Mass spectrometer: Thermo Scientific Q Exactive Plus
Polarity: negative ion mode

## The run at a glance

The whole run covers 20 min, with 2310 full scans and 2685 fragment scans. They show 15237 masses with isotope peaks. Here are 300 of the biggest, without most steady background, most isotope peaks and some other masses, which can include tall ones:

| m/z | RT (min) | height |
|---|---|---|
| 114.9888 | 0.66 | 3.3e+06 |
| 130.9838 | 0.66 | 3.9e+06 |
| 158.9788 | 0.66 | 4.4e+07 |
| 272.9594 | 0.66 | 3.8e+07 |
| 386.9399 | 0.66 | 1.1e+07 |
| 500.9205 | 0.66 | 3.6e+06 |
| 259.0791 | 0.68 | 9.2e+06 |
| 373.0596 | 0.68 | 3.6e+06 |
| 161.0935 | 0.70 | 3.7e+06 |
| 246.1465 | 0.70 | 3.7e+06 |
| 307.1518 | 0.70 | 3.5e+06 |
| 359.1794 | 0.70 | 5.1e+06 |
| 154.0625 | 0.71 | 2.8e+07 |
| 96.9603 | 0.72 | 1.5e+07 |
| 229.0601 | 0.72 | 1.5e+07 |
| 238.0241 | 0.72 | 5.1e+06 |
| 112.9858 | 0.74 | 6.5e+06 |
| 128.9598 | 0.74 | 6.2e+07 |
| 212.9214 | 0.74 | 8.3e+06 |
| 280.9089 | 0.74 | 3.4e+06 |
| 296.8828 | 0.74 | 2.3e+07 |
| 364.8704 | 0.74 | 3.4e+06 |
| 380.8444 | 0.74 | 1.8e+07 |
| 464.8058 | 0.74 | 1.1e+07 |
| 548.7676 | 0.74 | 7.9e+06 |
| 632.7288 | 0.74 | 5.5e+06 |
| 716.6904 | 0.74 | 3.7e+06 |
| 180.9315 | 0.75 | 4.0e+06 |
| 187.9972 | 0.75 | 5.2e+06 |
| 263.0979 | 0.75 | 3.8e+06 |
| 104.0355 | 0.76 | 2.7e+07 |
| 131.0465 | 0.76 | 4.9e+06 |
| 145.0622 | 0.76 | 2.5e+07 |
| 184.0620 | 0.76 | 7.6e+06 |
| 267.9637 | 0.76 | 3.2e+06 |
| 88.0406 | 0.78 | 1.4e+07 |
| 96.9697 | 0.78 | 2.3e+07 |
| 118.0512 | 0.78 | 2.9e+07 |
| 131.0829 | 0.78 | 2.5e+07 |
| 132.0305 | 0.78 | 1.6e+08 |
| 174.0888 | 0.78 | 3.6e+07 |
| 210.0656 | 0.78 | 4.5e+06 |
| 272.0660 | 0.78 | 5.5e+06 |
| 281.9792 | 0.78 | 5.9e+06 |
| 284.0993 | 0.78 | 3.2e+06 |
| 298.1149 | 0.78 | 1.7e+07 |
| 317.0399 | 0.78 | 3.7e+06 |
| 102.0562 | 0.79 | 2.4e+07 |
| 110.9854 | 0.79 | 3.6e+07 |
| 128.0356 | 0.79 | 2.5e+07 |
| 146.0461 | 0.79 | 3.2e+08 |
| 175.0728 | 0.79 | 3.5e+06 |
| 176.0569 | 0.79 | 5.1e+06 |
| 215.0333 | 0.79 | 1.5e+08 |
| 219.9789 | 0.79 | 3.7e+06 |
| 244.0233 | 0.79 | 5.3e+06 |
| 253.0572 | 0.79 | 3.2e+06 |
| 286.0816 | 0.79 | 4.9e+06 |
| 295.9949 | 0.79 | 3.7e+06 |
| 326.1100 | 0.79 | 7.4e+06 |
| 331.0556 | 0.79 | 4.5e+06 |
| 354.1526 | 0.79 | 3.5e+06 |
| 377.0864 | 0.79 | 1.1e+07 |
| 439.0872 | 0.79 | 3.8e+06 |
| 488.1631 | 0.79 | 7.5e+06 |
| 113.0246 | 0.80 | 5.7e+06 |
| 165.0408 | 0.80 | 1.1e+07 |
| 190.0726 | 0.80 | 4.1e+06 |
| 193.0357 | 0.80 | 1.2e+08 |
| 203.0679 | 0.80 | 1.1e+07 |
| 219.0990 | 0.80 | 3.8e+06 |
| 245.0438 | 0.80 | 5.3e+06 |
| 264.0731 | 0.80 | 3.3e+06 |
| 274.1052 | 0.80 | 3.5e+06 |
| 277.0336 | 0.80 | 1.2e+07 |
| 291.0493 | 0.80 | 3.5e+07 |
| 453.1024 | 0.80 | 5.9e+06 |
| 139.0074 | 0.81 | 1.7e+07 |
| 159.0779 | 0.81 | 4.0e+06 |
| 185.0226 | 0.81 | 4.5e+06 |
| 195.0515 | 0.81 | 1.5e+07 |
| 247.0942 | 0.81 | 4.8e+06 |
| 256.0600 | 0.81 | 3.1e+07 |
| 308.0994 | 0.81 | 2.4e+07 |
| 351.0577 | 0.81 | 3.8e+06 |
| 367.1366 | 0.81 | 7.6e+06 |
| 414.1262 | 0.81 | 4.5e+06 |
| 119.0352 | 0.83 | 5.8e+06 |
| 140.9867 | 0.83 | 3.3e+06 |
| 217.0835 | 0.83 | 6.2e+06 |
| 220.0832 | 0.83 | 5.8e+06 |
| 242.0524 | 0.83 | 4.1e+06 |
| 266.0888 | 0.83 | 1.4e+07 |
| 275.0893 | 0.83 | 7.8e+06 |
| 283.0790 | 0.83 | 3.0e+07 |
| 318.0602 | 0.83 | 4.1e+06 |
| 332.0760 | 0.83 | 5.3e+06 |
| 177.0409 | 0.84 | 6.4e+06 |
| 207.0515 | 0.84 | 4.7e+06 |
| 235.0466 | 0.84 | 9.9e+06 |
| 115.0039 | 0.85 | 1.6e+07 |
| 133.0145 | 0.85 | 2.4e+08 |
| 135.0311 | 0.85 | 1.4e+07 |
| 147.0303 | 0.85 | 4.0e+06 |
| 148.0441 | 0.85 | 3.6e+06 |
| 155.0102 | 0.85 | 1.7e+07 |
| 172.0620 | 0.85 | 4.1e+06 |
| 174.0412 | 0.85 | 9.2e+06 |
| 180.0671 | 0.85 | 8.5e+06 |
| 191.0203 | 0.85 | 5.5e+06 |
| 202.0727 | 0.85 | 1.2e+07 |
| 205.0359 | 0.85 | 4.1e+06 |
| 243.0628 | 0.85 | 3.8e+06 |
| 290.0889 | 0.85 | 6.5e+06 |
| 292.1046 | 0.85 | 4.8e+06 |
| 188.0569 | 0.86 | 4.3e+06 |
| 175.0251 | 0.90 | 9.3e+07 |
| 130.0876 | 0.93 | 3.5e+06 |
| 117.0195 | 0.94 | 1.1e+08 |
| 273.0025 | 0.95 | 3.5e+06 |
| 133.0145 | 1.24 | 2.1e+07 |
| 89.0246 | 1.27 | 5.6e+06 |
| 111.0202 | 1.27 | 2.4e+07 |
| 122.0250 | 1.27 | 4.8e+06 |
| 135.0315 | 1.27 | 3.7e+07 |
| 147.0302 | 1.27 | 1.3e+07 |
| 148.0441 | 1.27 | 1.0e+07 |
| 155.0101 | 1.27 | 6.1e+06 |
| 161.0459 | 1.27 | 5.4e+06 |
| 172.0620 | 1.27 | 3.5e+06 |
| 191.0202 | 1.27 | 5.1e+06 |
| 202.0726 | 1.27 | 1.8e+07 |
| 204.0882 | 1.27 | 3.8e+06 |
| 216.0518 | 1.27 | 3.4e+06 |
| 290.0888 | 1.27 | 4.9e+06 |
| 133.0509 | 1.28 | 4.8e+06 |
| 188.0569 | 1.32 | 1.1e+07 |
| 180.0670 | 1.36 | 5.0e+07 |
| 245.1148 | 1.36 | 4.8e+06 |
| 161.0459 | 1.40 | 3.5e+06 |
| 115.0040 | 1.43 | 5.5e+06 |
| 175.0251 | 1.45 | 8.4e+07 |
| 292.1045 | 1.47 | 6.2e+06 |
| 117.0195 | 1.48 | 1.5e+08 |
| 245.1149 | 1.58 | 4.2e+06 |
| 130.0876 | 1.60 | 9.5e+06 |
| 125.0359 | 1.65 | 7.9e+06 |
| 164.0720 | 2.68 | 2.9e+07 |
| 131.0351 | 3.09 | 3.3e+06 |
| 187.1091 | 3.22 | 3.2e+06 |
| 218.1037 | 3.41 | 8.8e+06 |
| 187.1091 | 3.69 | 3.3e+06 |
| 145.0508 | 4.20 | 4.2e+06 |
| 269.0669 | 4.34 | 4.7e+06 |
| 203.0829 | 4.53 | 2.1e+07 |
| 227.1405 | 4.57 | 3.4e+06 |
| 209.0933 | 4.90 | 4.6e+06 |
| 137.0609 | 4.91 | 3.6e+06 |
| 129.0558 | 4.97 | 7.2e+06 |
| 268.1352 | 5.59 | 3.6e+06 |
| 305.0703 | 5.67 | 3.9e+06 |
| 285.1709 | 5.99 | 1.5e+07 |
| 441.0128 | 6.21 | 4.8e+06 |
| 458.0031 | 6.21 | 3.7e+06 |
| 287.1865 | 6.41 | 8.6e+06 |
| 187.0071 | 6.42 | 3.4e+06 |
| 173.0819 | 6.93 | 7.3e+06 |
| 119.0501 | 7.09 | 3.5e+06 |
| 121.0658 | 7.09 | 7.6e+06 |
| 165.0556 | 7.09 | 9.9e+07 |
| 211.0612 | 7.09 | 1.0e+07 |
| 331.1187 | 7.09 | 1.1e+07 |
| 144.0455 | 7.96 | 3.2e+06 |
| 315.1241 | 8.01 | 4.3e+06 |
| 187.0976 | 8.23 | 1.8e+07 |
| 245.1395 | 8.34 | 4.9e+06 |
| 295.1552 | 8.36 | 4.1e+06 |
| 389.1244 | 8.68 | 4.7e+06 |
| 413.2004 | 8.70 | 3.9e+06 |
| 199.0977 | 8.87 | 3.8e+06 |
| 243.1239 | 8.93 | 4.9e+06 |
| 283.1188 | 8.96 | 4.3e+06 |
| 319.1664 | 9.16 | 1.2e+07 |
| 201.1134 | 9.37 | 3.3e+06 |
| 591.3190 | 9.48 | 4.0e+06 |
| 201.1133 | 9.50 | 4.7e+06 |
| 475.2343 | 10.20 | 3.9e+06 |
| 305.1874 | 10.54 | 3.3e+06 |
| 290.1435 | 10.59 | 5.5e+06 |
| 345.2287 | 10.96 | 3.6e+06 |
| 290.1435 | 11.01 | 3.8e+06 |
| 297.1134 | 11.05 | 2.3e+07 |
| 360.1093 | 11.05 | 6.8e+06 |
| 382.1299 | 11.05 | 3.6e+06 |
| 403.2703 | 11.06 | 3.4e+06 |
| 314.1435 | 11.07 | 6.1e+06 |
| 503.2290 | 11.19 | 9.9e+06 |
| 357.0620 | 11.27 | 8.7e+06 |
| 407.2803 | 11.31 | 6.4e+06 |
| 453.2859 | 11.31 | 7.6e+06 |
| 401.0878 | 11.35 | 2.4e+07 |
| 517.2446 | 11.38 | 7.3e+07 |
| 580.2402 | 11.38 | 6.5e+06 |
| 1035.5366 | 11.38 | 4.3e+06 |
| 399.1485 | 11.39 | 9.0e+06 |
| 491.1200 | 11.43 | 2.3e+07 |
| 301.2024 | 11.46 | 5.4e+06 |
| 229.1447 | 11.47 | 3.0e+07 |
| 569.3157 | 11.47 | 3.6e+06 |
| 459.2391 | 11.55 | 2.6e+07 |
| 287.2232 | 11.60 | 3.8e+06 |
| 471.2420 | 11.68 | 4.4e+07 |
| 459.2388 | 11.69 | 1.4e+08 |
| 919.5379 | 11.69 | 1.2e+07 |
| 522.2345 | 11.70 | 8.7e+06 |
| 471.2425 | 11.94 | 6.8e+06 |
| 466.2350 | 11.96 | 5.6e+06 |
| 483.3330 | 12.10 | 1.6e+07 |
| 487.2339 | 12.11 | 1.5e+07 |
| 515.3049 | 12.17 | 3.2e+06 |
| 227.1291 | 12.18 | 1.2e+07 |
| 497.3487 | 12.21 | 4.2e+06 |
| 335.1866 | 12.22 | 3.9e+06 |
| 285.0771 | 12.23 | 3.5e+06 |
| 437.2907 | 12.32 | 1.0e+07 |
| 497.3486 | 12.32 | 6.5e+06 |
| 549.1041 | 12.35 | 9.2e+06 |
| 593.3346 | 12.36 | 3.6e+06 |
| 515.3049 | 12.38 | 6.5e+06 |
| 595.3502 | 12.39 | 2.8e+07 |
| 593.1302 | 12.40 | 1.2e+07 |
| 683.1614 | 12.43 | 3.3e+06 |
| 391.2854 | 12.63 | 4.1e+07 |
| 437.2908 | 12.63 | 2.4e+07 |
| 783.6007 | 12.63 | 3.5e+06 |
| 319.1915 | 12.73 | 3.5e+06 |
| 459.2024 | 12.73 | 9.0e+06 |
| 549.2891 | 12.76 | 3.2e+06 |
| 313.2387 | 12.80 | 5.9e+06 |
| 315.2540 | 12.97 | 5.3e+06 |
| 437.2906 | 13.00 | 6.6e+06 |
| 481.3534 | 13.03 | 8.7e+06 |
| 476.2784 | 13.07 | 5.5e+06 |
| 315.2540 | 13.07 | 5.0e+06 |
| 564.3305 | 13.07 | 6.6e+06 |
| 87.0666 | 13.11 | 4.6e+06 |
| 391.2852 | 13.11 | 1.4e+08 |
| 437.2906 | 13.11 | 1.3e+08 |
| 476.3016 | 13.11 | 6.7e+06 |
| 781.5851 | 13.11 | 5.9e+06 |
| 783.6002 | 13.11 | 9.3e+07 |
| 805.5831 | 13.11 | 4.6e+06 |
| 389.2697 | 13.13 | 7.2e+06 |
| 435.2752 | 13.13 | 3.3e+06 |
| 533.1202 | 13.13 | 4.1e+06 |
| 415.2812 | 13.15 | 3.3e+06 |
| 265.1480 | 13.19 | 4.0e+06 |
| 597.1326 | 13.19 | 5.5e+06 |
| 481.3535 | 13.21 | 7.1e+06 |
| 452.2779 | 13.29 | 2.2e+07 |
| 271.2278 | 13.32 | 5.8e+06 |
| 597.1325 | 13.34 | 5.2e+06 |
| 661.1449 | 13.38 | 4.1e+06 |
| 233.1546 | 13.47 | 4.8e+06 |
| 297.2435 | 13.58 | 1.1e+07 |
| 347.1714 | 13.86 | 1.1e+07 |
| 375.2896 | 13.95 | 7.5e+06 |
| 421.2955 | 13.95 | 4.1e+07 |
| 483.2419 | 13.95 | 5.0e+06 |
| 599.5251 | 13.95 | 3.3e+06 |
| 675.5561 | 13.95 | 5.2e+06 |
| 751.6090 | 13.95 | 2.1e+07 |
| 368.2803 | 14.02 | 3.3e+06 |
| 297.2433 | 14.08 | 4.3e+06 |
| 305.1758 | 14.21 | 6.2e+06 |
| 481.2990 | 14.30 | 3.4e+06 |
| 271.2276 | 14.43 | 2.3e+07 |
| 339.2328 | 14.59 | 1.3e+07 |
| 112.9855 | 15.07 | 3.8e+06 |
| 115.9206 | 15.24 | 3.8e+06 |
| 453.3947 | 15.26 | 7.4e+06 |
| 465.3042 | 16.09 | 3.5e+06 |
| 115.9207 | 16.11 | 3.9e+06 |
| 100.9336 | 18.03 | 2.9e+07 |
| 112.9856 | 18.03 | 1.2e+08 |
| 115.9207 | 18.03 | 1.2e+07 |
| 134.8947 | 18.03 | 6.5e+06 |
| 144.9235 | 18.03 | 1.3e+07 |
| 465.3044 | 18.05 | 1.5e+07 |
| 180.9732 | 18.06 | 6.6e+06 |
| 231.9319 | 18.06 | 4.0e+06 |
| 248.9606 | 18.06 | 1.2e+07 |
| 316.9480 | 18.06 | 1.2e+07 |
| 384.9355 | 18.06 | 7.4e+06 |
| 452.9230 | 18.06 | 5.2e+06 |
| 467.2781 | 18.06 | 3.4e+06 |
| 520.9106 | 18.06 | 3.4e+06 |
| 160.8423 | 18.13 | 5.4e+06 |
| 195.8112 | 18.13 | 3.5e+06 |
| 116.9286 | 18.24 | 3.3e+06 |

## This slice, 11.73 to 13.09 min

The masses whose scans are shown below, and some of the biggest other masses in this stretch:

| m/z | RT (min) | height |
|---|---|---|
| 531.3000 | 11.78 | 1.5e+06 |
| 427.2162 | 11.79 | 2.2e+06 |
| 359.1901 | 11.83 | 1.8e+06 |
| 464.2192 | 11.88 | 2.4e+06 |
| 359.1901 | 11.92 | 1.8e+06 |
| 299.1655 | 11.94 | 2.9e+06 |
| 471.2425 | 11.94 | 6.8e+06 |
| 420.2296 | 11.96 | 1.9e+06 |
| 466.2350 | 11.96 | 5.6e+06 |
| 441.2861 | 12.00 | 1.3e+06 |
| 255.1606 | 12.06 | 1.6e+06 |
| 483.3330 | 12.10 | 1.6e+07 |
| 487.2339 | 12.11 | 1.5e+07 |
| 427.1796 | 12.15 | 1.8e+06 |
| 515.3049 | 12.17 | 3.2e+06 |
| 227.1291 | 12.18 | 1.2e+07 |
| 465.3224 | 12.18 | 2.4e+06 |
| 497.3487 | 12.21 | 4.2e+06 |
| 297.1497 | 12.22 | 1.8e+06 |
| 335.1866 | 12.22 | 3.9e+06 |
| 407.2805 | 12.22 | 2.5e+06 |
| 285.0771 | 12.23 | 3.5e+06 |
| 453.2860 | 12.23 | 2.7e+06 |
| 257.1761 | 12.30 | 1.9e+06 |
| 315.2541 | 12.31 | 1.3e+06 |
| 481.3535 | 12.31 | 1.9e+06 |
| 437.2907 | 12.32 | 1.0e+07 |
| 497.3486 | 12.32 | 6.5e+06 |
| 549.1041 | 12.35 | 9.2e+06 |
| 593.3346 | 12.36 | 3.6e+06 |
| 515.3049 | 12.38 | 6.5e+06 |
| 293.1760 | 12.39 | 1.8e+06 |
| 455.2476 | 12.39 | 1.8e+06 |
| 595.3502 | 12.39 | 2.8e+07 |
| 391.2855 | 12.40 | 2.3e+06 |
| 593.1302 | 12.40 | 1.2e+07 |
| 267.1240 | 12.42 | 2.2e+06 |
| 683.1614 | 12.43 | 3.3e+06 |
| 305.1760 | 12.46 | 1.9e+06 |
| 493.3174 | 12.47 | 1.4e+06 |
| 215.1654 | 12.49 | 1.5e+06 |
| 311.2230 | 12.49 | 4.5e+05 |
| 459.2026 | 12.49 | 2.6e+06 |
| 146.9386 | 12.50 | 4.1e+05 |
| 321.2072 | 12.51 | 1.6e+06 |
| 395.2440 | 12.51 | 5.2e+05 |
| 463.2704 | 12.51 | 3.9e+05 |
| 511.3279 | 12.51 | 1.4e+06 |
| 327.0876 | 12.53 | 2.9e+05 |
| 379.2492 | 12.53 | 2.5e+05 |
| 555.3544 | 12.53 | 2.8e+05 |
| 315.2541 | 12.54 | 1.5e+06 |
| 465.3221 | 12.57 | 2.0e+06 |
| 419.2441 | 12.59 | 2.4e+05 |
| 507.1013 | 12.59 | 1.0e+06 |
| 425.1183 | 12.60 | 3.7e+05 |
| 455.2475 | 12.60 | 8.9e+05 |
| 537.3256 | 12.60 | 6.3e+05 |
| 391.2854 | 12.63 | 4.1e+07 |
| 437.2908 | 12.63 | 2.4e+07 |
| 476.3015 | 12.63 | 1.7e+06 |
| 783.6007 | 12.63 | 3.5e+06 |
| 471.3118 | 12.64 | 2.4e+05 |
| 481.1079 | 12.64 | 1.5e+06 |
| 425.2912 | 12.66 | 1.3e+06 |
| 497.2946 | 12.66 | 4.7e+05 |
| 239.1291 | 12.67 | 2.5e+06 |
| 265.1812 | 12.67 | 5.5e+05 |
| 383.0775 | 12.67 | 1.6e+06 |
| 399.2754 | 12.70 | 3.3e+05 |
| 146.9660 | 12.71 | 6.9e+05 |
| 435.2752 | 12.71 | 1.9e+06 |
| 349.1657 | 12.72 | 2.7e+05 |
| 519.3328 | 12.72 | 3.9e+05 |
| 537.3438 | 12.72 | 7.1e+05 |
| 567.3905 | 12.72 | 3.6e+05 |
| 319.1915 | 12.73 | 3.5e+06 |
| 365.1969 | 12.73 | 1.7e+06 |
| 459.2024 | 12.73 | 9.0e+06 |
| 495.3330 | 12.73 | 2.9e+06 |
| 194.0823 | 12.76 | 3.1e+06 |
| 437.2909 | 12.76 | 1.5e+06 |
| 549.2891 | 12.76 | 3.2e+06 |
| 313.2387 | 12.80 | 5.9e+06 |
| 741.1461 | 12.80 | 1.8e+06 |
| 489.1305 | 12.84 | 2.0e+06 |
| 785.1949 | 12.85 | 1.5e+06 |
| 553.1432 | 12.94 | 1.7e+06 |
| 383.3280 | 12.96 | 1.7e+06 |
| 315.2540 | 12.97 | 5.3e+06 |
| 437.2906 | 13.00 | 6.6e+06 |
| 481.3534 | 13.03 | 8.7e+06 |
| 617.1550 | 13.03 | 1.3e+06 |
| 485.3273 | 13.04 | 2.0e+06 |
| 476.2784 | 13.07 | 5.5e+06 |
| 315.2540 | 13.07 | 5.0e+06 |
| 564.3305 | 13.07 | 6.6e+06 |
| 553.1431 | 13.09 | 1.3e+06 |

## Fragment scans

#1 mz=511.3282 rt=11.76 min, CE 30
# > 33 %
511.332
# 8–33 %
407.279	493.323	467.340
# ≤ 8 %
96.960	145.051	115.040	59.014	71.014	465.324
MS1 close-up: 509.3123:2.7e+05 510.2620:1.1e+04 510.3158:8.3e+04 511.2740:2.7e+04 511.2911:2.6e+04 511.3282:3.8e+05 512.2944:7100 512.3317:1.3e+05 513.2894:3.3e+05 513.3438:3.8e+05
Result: No annotation.

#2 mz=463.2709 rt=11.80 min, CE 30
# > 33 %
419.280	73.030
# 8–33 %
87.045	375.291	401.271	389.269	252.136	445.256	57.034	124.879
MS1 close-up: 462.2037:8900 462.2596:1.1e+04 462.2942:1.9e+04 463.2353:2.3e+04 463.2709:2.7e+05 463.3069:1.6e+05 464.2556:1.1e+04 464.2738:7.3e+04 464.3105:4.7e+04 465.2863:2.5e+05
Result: Tentative composition C26H39O7-. Estimated probability 0.82.
Peaks: 419.280: C25H39O5- (loss of CO2); 401.271: C25H37O4- (loss of CH2O3); 389.269: C24H37O4- (loss of C2H2O3); 375.291: C24H39O3- (loss of C2O4); 252.136: C14H20O4-•; 87.045: C4H7O2-; 73.030: C3H5O2-; 57.034: C3H5O-

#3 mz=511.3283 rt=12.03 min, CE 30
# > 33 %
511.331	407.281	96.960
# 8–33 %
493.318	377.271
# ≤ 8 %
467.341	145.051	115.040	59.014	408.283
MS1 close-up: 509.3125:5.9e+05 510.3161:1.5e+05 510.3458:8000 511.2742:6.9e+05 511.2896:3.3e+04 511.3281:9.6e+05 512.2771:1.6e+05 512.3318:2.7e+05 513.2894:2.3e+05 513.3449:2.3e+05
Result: Tentative composition C28H47O8-. A better scan would help confirm this. Estimated probability 0.72.
Peaks: 511.331: precursor; 493.318: C28H45O7- (loss of H2O); 407.281: C24H39O5-; 377.271: C23H37O4-; 145.051: C6H9O4-; 115.040: C5H7O3-; 59.014: C2H3O2-

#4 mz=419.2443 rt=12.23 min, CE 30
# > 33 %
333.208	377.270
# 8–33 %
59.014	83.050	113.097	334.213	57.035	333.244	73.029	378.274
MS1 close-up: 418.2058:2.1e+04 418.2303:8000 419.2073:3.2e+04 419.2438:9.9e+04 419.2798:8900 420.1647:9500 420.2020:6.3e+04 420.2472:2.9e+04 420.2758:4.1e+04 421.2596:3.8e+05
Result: Tentative composition C24H35O6-. Estimated probability 0.87.
Peaks: 333.244: C21H33O3- (loss of C3H2O3); 333.208: C20H29O4- (loss of C4H6O2); 113.097: C7H13O-; 83.050: C5H7O-; 73.029: C3H5O2-; 59.014: C2H3O2-; 57.035: C3H5O-

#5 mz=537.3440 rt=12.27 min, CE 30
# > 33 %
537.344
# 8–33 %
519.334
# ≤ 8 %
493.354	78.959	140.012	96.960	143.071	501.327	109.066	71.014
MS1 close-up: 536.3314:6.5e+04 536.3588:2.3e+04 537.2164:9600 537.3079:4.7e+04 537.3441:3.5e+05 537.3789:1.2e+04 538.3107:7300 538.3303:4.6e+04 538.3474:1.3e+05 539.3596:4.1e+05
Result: Tentative composition C30H49O8-. Estimated probability 0.64.
Peaks: 537.344: precursor; 519.334: C30H47O7- (loss of H2O); 493.354: C29H49O6- (loss of CO2); 143.071: C7H11O3-; 140.012: C6H4O4-•; 109.066: C7H9O-; 71.014: C3H3O2-

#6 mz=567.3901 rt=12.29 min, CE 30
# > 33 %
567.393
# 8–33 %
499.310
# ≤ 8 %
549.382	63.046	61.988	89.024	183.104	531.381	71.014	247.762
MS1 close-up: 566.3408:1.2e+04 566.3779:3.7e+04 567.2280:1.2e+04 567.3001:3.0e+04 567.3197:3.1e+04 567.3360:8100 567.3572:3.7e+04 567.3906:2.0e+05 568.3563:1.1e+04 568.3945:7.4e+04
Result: Unassigned.

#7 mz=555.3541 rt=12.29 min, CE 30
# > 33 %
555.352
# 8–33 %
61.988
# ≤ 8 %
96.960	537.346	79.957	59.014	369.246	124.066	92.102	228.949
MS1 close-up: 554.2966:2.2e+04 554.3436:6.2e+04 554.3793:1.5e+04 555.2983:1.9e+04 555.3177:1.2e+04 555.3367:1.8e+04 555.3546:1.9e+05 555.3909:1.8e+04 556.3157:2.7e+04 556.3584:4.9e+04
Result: Tentative composition C30H51O9-. This ion alone may not settle the call.

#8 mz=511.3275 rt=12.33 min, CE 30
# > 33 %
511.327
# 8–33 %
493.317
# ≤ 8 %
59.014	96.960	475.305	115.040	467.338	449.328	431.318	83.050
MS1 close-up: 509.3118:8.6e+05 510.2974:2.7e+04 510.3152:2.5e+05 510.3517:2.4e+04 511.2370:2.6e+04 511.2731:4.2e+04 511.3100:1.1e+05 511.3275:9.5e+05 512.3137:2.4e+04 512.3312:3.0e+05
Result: Tentative composition C28H47O8-. Estimated probability 0.82.
Peaks: 511.327: precursor; 493.317: C28H45O7- (loss of H2O); 475.305: C28H43O6- (loss of 2 H2O); 467.338: C27H47O6- (loss of CO2); 449.328: C27H45O5- (loss of CH2O3); 431.318: C27H43O4- (loss of CH4O4); 115.040: C5H7O3-; 83.050: C5H7O-; 59.014: C2H3O2-

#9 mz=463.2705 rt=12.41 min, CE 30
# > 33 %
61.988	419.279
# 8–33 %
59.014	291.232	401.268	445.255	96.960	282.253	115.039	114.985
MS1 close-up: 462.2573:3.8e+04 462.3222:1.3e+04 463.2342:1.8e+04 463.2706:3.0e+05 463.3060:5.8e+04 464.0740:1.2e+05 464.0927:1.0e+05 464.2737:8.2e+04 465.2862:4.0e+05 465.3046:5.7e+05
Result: Mass differences fit CO2 to 419.279.

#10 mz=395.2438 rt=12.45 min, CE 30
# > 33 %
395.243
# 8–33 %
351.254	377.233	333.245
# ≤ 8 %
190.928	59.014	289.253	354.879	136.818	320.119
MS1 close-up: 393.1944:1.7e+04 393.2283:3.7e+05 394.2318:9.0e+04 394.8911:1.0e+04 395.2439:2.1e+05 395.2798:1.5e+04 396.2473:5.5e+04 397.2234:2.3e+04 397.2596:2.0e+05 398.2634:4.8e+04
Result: The ion is C22H35O6-. Estimated probability 0.99.
Chance of each structure for C22H36O6 [M-H]-: 11% CCCCCCC1C=CC(CCCCCCCC(=O)O)C(C(=O)O)C1C(=O)O; 4% CCCCCC1C=CC(CCCCCCCCC(=O)O)C(C(=O)O)C1C(=O)O; 85% not listed
Peaks: 395.243: precursor; 377.233: C22H33O5- (loss of H2O); 351.254: C21H35O4- (loss of CO2); 333.245: C21H33O3- (loss of CH2O3); 289.253: C20H33O-; 59.014: C2H3O2-

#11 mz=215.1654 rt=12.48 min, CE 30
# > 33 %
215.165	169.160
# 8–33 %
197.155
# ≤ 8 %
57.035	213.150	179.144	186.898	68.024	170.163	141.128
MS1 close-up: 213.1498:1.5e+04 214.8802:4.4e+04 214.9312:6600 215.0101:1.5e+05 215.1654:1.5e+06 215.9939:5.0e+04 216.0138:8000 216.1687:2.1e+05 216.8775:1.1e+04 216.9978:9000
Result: The ion is C12H23O3-. Estimated probability 1.00.
Peaks: 215.165: precursor; 197.155: C12H21O2- (loss of H2O); 179.144: C12H19O- (loss of 2 H2O); 169.160: C11H21O- (loss of CH2O2); 141.128: C9H17O- (loss of C3H6O2); 57.035: C3H5O-

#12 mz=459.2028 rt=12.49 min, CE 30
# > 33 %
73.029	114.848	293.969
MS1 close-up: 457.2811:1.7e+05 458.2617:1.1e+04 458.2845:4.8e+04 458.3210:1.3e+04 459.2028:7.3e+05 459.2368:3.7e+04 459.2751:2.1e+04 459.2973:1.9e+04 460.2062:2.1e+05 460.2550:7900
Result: Tentative composition C25H31O8-.

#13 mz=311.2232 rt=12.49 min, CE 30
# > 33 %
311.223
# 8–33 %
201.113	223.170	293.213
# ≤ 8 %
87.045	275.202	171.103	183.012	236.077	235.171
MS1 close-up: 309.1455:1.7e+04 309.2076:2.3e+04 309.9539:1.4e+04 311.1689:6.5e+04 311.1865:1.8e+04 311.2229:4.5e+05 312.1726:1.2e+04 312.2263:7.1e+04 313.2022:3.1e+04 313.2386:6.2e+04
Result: Ion C18H31O4-, likely [M-H]- of C18H32O4; structure open. Estimated probability 0.97. Class: Fatty Acyls.
Peaks: 311.223: precursor; 293.213: C18H29O3- (loss of H2O); 275.202: C18H27O2- (loss of 2 H2O); 235.171: C15H23O2- (loss of C3H8O2); 223.170: C14H23O2- (loss of C4H8O2); 201.113: C10H17O4-; 171.103: C9H15O3-; 87.045: C4H7O2-

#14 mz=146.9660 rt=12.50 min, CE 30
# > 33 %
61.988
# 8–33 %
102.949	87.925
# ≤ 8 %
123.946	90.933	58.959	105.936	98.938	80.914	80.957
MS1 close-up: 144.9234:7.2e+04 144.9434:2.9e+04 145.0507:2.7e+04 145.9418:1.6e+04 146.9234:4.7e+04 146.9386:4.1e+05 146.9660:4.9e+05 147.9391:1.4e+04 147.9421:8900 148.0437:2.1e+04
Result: Likely inorganic or metal-containing ion. A better scan would help confirm this. Estimated probability 0.78.

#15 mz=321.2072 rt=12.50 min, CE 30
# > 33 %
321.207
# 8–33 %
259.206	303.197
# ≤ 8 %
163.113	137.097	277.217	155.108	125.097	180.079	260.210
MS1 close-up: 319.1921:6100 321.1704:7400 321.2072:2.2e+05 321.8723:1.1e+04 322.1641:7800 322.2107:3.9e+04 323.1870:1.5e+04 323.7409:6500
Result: Ion C19H29O4-, likely [M-H]- of C19H30O4; structure open. Estimated probability 0.99.
Peaks: 321.207: precursor; 303.197: C19H27O3- (loss of H2O); 277.217: C18H29O2- (loss of CO2); 259.206: C18H27O- (loss of CH2O3); 163.113: C11H15O-; 155.108: C9H15O2-; 137.097: C9H13O-; 125.097: C8H13O-

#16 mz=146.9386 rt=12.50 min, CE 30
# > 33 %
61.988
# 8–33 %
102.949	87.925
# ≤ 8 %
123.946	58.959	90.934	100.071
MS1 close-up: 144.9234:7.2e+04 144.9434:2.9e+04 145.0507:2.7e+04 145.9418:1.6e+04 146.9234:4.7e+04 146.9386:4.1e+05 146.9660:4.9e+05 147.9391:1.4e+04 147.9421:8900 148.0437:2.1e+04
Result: Likely inorganic or metal-containing ion. Estimated probability 0.80. The spectrum may be mixed.

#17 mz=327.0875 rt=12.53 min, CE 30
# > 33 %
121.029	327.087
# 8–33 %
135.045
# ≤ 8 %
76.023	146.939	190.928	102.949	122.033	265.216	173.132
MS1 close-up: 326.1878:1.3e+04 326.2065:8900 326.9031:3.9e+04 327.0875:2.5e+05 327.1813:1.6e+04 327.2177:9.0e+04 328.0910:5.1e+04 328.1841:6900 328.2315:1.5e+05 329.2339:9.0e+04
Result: The ion is C18H15O6-. Possibly formed in the source. Estimated probability 0.98.
Peaks: 327.087: precursor; 135.045: C8H7O2-; 121.029: C7H5O2-

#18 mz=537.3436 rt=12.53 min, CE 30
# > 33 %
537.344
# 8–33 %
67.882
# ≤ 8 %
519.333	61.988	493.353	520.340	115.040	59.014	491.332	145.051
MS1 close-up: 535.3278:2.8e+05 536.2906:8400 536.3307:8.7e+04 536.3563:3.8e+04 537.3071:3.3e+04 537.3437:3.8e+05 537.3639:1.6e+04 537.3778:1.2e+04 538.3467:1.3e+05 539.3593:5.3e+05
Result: Tentative composition C30H49O8-. Estimated probability 0.73.
Peaks: 537.344: precursor; 520.340: C30H48O7-•; 519.333: C30H47O7- (loss of H2O); 493.353: C29H49O6- (loss of CO2); 145.051: C6H9O4-; 115.040: C5H7O3-; 59.014: C2H3O2-

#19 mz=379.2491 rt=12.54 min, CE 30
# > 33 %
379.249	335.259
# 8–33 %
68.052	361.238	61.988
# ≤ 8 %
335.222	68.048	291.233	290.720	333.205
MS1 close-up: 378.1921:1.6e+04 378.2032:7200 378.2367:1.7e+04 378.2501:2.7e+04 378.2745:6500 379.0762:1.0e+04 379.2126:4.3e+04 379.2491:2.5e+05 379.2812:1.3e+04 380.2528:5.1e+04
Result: The ion is C22H35O5-. Estimated probability 0.94.
Peaks: 379.249: precursor; 361.238: C22H33O4- (loss of H2O); 335.259: C21H35O3- (loss of CO2); 335.222: C20H31O4- (loss of C2H4O); 291.233: C19H31O2- (loss of C3H4O3)

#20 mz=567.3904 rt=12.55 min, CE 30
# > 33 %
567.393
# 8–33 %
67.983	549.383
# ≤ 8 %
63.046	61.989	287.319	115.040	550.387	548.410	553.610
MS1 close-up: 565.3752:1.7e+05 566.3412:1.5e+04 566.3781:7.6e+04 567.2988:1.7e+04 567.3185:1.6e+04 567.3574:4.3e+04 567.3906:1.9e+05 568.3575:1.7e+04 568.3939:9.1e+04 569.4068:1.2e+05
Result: Tentative composition C32H55O8-. A better scan would help confirm this.

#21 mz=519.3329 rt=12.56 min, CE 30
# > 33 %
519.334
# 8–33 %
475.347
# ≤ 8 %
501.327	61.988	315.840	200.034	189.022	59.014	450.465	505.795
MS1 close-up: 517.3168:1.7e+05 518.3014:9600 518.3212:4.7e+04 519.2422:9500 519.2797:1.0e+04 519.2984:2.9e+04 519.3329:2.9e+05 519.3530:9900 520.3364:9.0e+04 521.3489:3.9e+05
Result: Tentative composition C30H47O7-.

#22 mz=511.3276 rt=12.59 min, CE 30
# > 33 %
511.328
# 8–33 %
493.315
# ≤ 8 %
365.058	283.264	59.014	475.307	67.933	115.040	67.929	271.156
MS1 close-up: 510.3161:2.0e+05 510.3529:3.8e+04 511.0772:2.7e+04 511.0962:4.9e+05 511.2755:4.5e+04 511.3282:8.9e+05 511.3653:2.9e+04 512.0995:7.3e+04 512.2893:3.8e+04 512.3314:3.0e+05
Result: Tentative composition C28H47O8-. Estimated probability 0.77.
Peaks: 511.328: precursor; 493.315: C28H45O7- (loss of H2O); 475.307: C28H43O6- (loss of 2 H2O); 283.264: C18H35O2-; 271.156: C14H23O5-; 115.040: C5H7O3-; 59.014: C2H3O2-

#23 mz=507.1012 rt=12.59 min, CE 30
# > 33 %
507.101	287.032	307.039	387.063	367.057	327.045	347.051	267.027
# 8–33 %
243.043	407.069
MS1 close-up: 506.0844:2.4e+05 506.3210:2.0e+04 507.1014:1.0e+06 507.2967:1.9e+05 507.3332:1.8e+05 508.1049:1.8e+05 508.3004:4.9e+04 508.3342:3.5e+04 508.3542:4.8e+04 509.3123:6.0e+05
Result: Not annotated.

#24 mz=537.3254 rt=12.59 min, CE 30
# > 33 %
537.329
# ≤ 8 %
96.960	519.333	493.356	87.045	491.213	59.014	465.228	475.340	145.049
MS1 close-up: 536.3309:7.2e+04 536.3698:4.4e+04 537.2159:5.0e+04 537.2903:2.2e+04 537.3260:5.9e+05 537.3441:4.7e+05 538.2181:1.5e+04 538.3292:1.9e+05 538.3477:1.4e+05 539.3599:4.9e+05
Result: Unknown.

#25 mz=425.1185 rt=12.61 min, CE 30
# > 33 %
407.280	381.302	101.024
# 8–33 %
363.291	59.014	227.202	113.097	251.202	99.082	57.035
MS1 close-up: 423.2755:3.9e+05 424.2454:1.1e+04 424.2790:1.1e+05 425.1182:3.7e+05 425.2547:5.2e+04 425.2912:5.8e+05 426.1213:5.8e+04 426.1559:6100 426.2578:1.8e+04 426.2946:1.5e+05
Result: No confident match or formula. The spectrum may be mixed.

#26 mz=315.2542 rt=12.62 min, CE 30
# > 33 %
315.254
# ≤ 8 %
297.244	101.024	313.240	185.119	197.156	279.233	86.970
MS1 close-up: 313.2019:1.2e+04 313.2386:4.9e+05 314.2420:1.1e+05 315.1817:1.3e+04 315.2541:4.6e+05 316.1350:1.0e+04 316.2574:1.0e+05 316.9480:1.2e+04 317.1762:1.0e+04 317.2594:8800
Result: The ion is C18H35O4-. Estimated probability 1.00. Class: Fatty Acyls.
Peaks: 315.254: precursor; 297.244: C18H33O3- (loss of H2O); 279.233: C18H31O2- (loss of 2 H2O); 185.119: C10H17O3-; 101.024: C4H5O3-

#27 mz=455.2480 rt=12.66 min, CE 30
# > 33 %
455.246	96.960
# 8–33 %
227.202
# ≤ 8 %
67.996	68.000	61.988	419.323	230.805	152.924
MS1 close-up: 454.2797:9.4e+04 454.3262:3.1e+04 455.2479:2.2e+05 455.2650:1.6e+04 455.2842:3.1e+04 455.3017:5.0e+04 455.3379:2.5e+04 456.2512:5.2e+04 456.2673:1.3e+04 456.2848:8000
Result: [M-H]- of C24H40O6S; a weak lead is SLCA - Sulfolithocholic acid, CC(CCC(=O)O)C1CCC2C3CCC4CC(OS(=O)(=O)O)CCC4(C)C3CCC12C or something close to it. A better scan would help confirm this. Estimated probability 0.67.
Chance of each structure for C24H40O6S [M-H]-: 39% SLCA - Sulfolithocholic acid, CC(CCC(=O)O)C1CCC2C3CCC4CC(OS(=O)(=O)O)CCC4(C)C3CCC12C; 61% not listed
Peaks: 455.246: precursor; 227.202: C14H27O2-; 96.960: HO4S-

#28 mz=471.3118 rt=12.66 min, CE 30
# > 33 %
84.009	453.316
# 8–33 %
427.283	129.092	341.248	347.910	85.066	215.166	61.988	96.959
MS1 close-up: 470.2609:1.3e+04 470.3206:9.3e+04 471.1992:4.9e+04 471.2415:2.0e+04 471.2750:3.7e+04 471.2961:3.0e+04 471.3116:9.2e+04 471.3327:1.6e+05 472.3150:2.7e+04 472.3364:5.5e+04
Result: Tentative composition C24H44ClN4O3-. This ion alone may not settle the call. Estimated probability 0.75. The spectrum may be mixed.
Peaks: 427.283: C22H40ClN4O2- (loss of C2H4O); 341.248: C18H34ClN4-; 129.092: C7H13O2-; 85.066: C5H9O-; 84.009: C3H2NO2-

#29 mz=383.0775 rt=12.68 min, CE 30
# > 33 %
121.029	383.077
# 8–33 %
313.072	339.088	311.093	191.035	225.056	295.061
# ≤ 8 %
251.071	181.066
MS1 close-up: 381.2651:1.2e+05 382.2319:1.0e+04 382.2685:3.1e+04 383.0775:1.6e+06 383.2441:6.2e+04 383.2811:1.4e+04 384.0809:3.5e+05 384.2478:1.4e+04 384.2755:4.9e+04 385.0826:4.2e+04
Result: Ion C20H15O8-, likely [M-H]- of C20H16O8; structure open. Estimated probability 0.96.
Chance of each structure for C20H16O8 [M-H]-: 34% O=C1OCCOC(=O)c2ccc(cc2)C(=O)OCCOC(=O)c2ccc1cc2; 15% O=C1OCCOC(=O)c2ccccc2C(=O)OCCOC(=O)c2ccccc21; 9% O=C1OCCOC(=O)c2cccc(c2)C(=O)OCCOC(=O)c2cccc1c2; 42% not listed
Peaks: 383.077: precursor; 339.088: C19H15O6- (loss of CO2); 313.072: C17H13O6- (loss of C3H2O2); 311.093: C18H15O5- (loss of C2O3); 295.061: C17H11O5- (loss of C3H4O3); 251.071: C16H11O3-; 225.056: C14H9O3-; 191.035: C10H7O4-; 181.066: C13H9O-; 121.029: C7H5O2-

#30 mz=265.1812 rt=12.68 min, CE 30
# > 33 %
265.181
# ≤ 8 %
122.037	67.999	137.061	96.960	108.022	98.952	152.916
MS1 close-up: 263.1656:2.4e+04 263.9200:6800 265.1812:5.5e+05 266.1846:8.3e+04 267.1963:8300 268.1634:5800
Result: Ion C16H25O3-, likely [M-H]- of C16H26O3; structure open. Estimated probability 0.94.
Chance of each structure for C16H26O3 [M-H]-: 9% 4-(3-hydroxydecyl)benzene-1,2-diol, CCCCCCCC(O)CCc1ccc(O)c(O)c1 (in silico); 8% 4-(10-hydroxydecyl)benzene-1,2-diol, OCCCCCCCCCCc1ccc(O)c(O)c1; 4% 4-(9-hydroxydecyl)benzene-1,2-diol, CC(O)CCCCCCCCc1ccc(O)c(O)c1; 4% 4-(3-hydroxy-3-methylnonyl)benzene-1,2-diol, CCCCCCC(C)(O)CCc1ccc(O)c(O)c1; 75% not listed
Peaks: 265.181: precursor; 137.061: C8H9O2-; 122.037: C7H6O2-•; 108.022: C6H4O2-•

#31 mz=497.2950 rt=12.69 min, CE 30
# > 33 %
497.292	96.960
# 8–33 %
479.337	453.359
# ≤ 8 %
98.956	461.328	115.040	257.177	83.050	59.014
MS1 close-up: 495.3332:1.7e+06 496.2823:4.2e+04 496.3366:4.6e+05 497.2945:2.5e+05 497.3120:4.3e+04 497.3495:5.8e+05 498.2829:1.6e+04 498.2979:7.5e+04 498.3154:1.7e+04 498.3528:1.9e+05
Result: Ion C27H45O6S-, likely [M-H]- of C27H46O6S; structure open. Estimated probability 0.90. Class: Steroids and steroid derivatives. The spectrum may be mixed.
Chance of each structure for C27H46O6S [M-H]-: 7% CC(C)CCCC(CO)C1CCC2C3CC=C4C(O)C(OS(=O)(=O)O)CCC4(C)C3CCC12C; 7% CC(C)CCCC(COS(=O)(=O)O)C1CCC2C3CC=C4C(O)C(O)CCC4(C)C3CCC12C; 3% CC(C)C(CCC(C)C1CCC2C3C(O)CC4CC(=O)CCC4(C)C3CCC12C)OS(=O)(=O)O (in silico); 83% not listed
Peaks: 497.292: precursor; 257.177: C14H25O4-; 115.040: C5H7O3-; 96.960: HO4S-; 83.050: C5H7O-; 59.014: C2H3O2-

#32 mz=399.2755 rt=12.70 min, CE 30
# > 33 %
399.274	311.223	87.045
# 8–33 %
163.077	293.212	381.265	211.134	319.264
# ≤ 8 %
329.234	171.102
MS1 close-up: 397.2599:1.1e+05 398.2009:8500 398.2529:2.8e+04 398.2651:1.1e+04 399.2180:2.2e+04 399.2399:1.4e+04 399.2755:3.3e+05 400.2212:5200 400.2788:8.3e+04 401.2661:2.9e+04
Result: Ion C22H39O6-, likely [M-H]- of C22H40O6; structure open. Estimated probability 0.99. Class: Fatty Acyls.
Peaks: 399.274: precursor; 381.265: C22H37O5- (loss of H2O); 329.234: C18H33O5- (loss of C4H6O); 319.264: C21H35O2- (loss of CH4O4); 311.223: C18H31O4- (loss of C4H8O2); 293.212: C18H29O3-; 211.134: C12H19O3-; 171.102: C9H15O3-; 163.077: C10H11O2-; 87.045: C4H7O2-

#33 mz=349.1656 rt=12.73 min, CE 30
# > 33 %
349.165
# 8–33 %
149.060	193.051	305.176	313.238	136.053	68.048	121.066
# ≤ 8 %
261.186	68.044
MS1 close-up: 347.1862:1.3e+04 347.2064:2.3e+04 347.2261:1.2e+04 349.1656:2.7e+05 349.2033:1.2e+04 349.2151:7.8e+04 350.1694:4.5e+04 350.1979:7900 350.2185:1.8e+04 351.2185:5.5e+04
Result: Ion C19H25O6-, likely [M-H]- of C19H26O6; structure open. Estimated probability 0.95.
Peaks: 349.165: precursor; 305.176: C18H25O4- (loss of CO2); 261.186: C17H25O2- (loss of C2O4); 193.051: C10H9O4-; 149.060: C9H9O2-; 136.053: C8H8O2-•; 121.066: C8H9O-

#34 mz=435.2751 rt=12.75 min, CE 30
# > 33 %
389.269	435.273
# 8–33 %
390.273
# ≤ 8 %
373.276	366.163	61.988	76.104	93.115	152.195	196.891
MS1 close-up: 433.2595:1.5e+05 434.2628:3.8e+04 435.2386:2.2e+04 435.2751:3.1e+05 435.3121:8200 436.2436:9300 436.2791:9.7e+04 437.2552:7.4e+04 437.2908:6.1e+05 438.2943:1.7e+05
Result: The ion is C25H39O6-. A better scan would help confirm this. Estimated probability 0.94.
Peaks: 435.273: precursor; 389.269: C24H37O4- (loss of CH2O2); 373.276: C24H37O3- (loss of CH2O3)

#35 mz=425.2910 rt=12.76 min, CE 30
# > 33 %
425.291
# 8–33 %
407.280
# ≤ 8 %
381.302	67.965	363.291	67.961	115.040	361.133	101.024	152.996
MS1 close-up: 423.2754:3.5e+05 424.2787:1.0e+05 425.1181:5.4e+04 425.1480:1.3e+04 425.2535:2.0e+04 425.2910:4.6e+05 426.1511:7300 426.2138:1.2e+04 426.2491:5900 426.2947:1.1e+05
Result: The ion is C24H41O6-. Estimated probability 0.91.
Peaks: 425.291: precursor; 407.280: C24H39O5- (loss of H2O); 381.302: C23H41O4- (loss of CO2); 363.291: C23H39O3- (loss of CH2O3); 115.040: C5H7O3-; 101.024: C4H5O3-

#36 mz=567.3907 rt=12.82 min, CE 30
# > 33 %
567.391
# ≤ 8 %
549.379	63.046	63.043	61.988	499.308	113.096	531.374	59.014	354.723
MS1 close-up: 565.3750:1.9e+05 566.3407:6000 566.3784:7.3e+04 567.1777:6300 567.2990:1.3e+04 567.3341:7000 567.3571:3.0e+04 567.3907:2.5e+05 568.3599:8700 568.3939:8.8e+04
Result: Tentative composition C32H55O8-. Estimated probability 0.71.
Peaks: 567.391: precursor; 549.379: C32H53O7- (loss of H2O); 113.096: C7H13O-; 63.046: C2H7O2-; 59.014: C2H3O2-

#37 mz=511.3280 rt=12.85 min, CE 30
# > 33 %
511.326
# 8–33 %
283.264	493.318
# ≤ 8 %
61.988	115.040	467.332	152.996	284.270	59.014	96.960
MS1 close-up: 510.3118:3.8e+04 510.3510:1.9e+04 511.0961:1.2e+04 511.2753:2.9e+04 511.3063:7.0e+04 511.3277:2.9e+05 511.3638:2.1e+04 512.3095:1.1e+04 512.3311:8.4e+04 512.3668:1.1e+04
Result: Tentative composition C28H47O8-. Estimated probability 0.64.
Peaks: 511.326: precursor; 493.318: C28H45O7- (loss of H2O); 283.264: C18H35O2-; 115.040: C5H7O3-; 59.014: C2H3O2-

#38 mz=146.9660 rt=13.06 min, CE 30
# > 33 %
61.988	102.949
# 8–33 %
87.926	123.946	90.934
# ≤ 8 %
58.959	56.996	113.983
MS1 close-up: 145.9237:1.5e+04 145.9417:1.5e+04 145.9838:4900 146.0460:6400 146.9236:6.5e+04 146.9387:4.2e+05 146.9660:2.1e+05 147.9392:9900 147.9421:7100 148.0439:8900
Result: Likely inorganic or metal-containing ion. Estimated probability 0.80. The spectrum may be mixed.

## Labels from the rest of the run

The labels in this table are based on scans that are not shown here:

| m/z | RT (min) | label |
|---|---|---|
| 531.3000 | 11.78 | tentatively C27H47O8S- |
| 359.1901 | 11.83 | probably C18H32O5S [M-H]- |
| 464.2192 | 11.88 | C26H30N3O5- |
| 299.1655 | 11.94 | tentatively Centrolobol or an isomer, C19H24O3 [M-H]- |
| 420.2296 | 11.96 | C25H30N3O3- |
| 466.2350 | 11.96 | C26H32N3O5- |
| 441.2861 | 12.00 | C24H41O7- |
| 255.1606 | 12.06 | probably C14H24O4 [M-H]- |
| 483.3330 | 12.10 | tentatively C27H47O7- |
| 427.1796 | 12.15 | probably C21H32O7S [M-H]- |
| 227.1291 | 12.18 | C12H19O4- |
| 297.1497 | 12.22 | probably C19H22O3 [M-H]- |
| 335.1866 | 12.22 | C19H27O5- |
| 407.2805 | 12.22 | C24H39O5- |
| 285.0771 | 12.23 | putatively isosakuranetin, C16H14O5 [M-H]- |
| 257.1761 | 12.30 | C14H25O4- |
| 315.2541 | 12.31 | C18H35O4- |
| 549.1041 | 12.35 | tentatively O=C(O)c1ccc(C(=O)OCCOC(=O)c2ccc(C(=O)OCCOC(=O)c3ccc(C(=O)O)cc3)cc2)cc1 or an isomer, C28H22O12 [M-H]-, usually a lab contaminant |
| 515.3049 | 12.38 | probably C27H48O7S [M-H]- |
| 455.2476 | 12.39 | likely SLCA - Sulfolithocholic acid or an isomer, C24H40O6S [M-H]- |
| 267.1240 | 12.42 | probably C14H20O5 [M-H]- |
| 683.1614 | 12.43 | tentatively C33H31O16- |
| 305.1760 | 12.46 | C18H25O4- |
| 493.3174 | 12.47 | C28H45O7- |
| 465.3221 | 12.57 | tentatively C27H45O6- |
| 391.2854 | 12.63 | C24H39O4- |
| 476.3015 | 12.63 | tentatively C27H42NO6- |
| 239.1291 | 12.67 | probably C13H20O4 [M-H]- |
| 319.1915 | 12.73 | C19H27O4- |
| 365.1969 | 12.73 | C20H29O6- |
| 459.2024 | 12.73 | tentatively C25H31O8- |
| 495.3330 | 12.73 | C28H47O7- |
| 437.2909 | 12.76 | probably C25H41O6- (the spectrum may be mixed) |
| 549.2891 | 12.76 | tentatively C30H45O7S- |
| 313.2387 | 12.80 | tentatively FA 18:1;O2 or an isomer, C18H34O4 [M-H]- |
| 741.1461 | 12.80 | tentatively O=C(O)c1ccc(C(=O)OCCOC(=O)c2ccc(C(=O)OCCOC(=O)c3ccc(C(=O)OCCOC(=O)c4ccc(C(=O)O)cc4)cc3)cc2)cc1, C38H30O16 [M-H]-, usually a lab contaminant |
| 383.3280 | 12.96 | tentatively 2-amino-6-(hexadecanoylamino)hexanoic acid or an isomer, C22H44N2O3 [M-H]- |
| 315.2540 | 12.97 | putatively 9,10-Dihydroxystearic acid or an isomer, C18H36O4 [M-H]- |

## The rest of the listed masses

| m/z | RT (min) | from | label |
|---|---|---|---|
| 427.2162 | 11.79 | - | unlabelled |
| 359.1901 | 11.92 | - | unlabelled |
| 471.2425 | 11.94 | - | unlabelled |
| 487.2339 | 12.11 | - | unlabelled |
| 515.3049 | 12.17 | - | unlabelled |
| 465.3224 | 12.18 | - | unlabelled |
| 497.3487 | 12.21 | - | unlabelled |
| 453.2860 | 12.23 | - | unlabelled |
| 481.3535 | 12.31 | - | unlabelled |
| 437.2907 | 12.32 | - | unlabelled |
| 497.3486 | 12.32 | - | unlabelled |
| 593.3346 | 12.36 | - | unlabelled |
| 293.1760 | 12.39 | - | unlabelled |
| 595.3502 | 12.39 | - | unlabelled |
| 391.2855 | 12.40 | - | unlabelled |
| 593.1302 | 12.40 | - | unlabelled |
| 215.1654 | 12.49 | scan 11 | C12H23O3- |
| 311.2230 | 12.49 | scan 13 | probably C18H32O4 [M-H]- |
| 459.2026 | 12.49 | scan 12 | tentatively C25H31O8- |
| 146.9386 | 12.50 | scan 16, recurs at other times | probably an inorganic or metal-containing ion (perhaps background, or a peak's tail) |
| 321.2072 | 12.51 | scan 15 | probably C19H30O4 [M-H]- |
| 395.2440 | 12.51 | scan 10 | C22H35O6- |
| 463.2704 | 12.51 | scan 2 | tentatively C26H39O7- |
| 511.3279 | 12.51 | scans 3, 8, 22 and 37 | tentatively C28H47O8- |
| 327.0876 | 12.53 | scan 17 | C18H15O6- |
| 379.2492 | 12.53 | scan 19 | C22H35O5- |
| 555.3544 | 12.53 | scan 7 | tentatively C30H51O9- |
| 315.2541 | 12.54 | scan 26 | C18H35O4- |
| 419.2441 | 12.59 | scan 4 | tentatively C24H35O6- |
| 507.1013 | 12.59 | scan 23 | unlabelled |
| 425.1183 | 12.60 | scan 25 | unlabelled |
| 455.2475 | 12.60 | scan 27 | tentatively SLCA - Sulfolithocholic acid or an isomer, C24H40O6S [M-H]- |
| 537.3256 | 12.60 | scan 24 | unlabelled |
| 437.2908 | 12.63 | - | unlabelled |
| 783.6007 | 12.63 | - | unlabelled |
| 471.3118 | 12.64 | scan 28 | tentatively C24H44ClN4O3- (the spectrum may be mixed) |
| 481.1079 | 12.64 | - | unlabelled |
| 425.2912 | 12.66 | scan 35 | C24H41O6- |
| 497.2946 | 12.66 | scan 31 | probably C27H46O6S [M-H]- (the spectrum may be mixed) |
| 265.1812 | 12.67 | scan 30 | probably C16H26O3 [M-H]- |
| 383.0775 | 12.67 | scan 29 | probably C20H16O8 [M-H]- |
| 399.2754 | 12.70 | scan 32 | probably C22H40O6 [M-H]- |
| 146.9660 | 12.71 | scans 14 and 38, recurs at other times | probably an inorganic or metal-containing ion (perhaps background, or a peak's tail) |
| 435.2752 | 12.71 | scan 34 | probably C25H39O6- |
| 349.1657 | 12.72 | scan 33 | probably C19H26O6 [M-H]- |
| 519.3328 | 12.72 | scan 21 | tentatively C30H47O7- |
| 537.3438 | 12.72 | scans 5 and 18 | tentatively C30H49O8- |
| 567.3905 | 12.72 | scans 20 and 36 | tentatively C32H55O8- |
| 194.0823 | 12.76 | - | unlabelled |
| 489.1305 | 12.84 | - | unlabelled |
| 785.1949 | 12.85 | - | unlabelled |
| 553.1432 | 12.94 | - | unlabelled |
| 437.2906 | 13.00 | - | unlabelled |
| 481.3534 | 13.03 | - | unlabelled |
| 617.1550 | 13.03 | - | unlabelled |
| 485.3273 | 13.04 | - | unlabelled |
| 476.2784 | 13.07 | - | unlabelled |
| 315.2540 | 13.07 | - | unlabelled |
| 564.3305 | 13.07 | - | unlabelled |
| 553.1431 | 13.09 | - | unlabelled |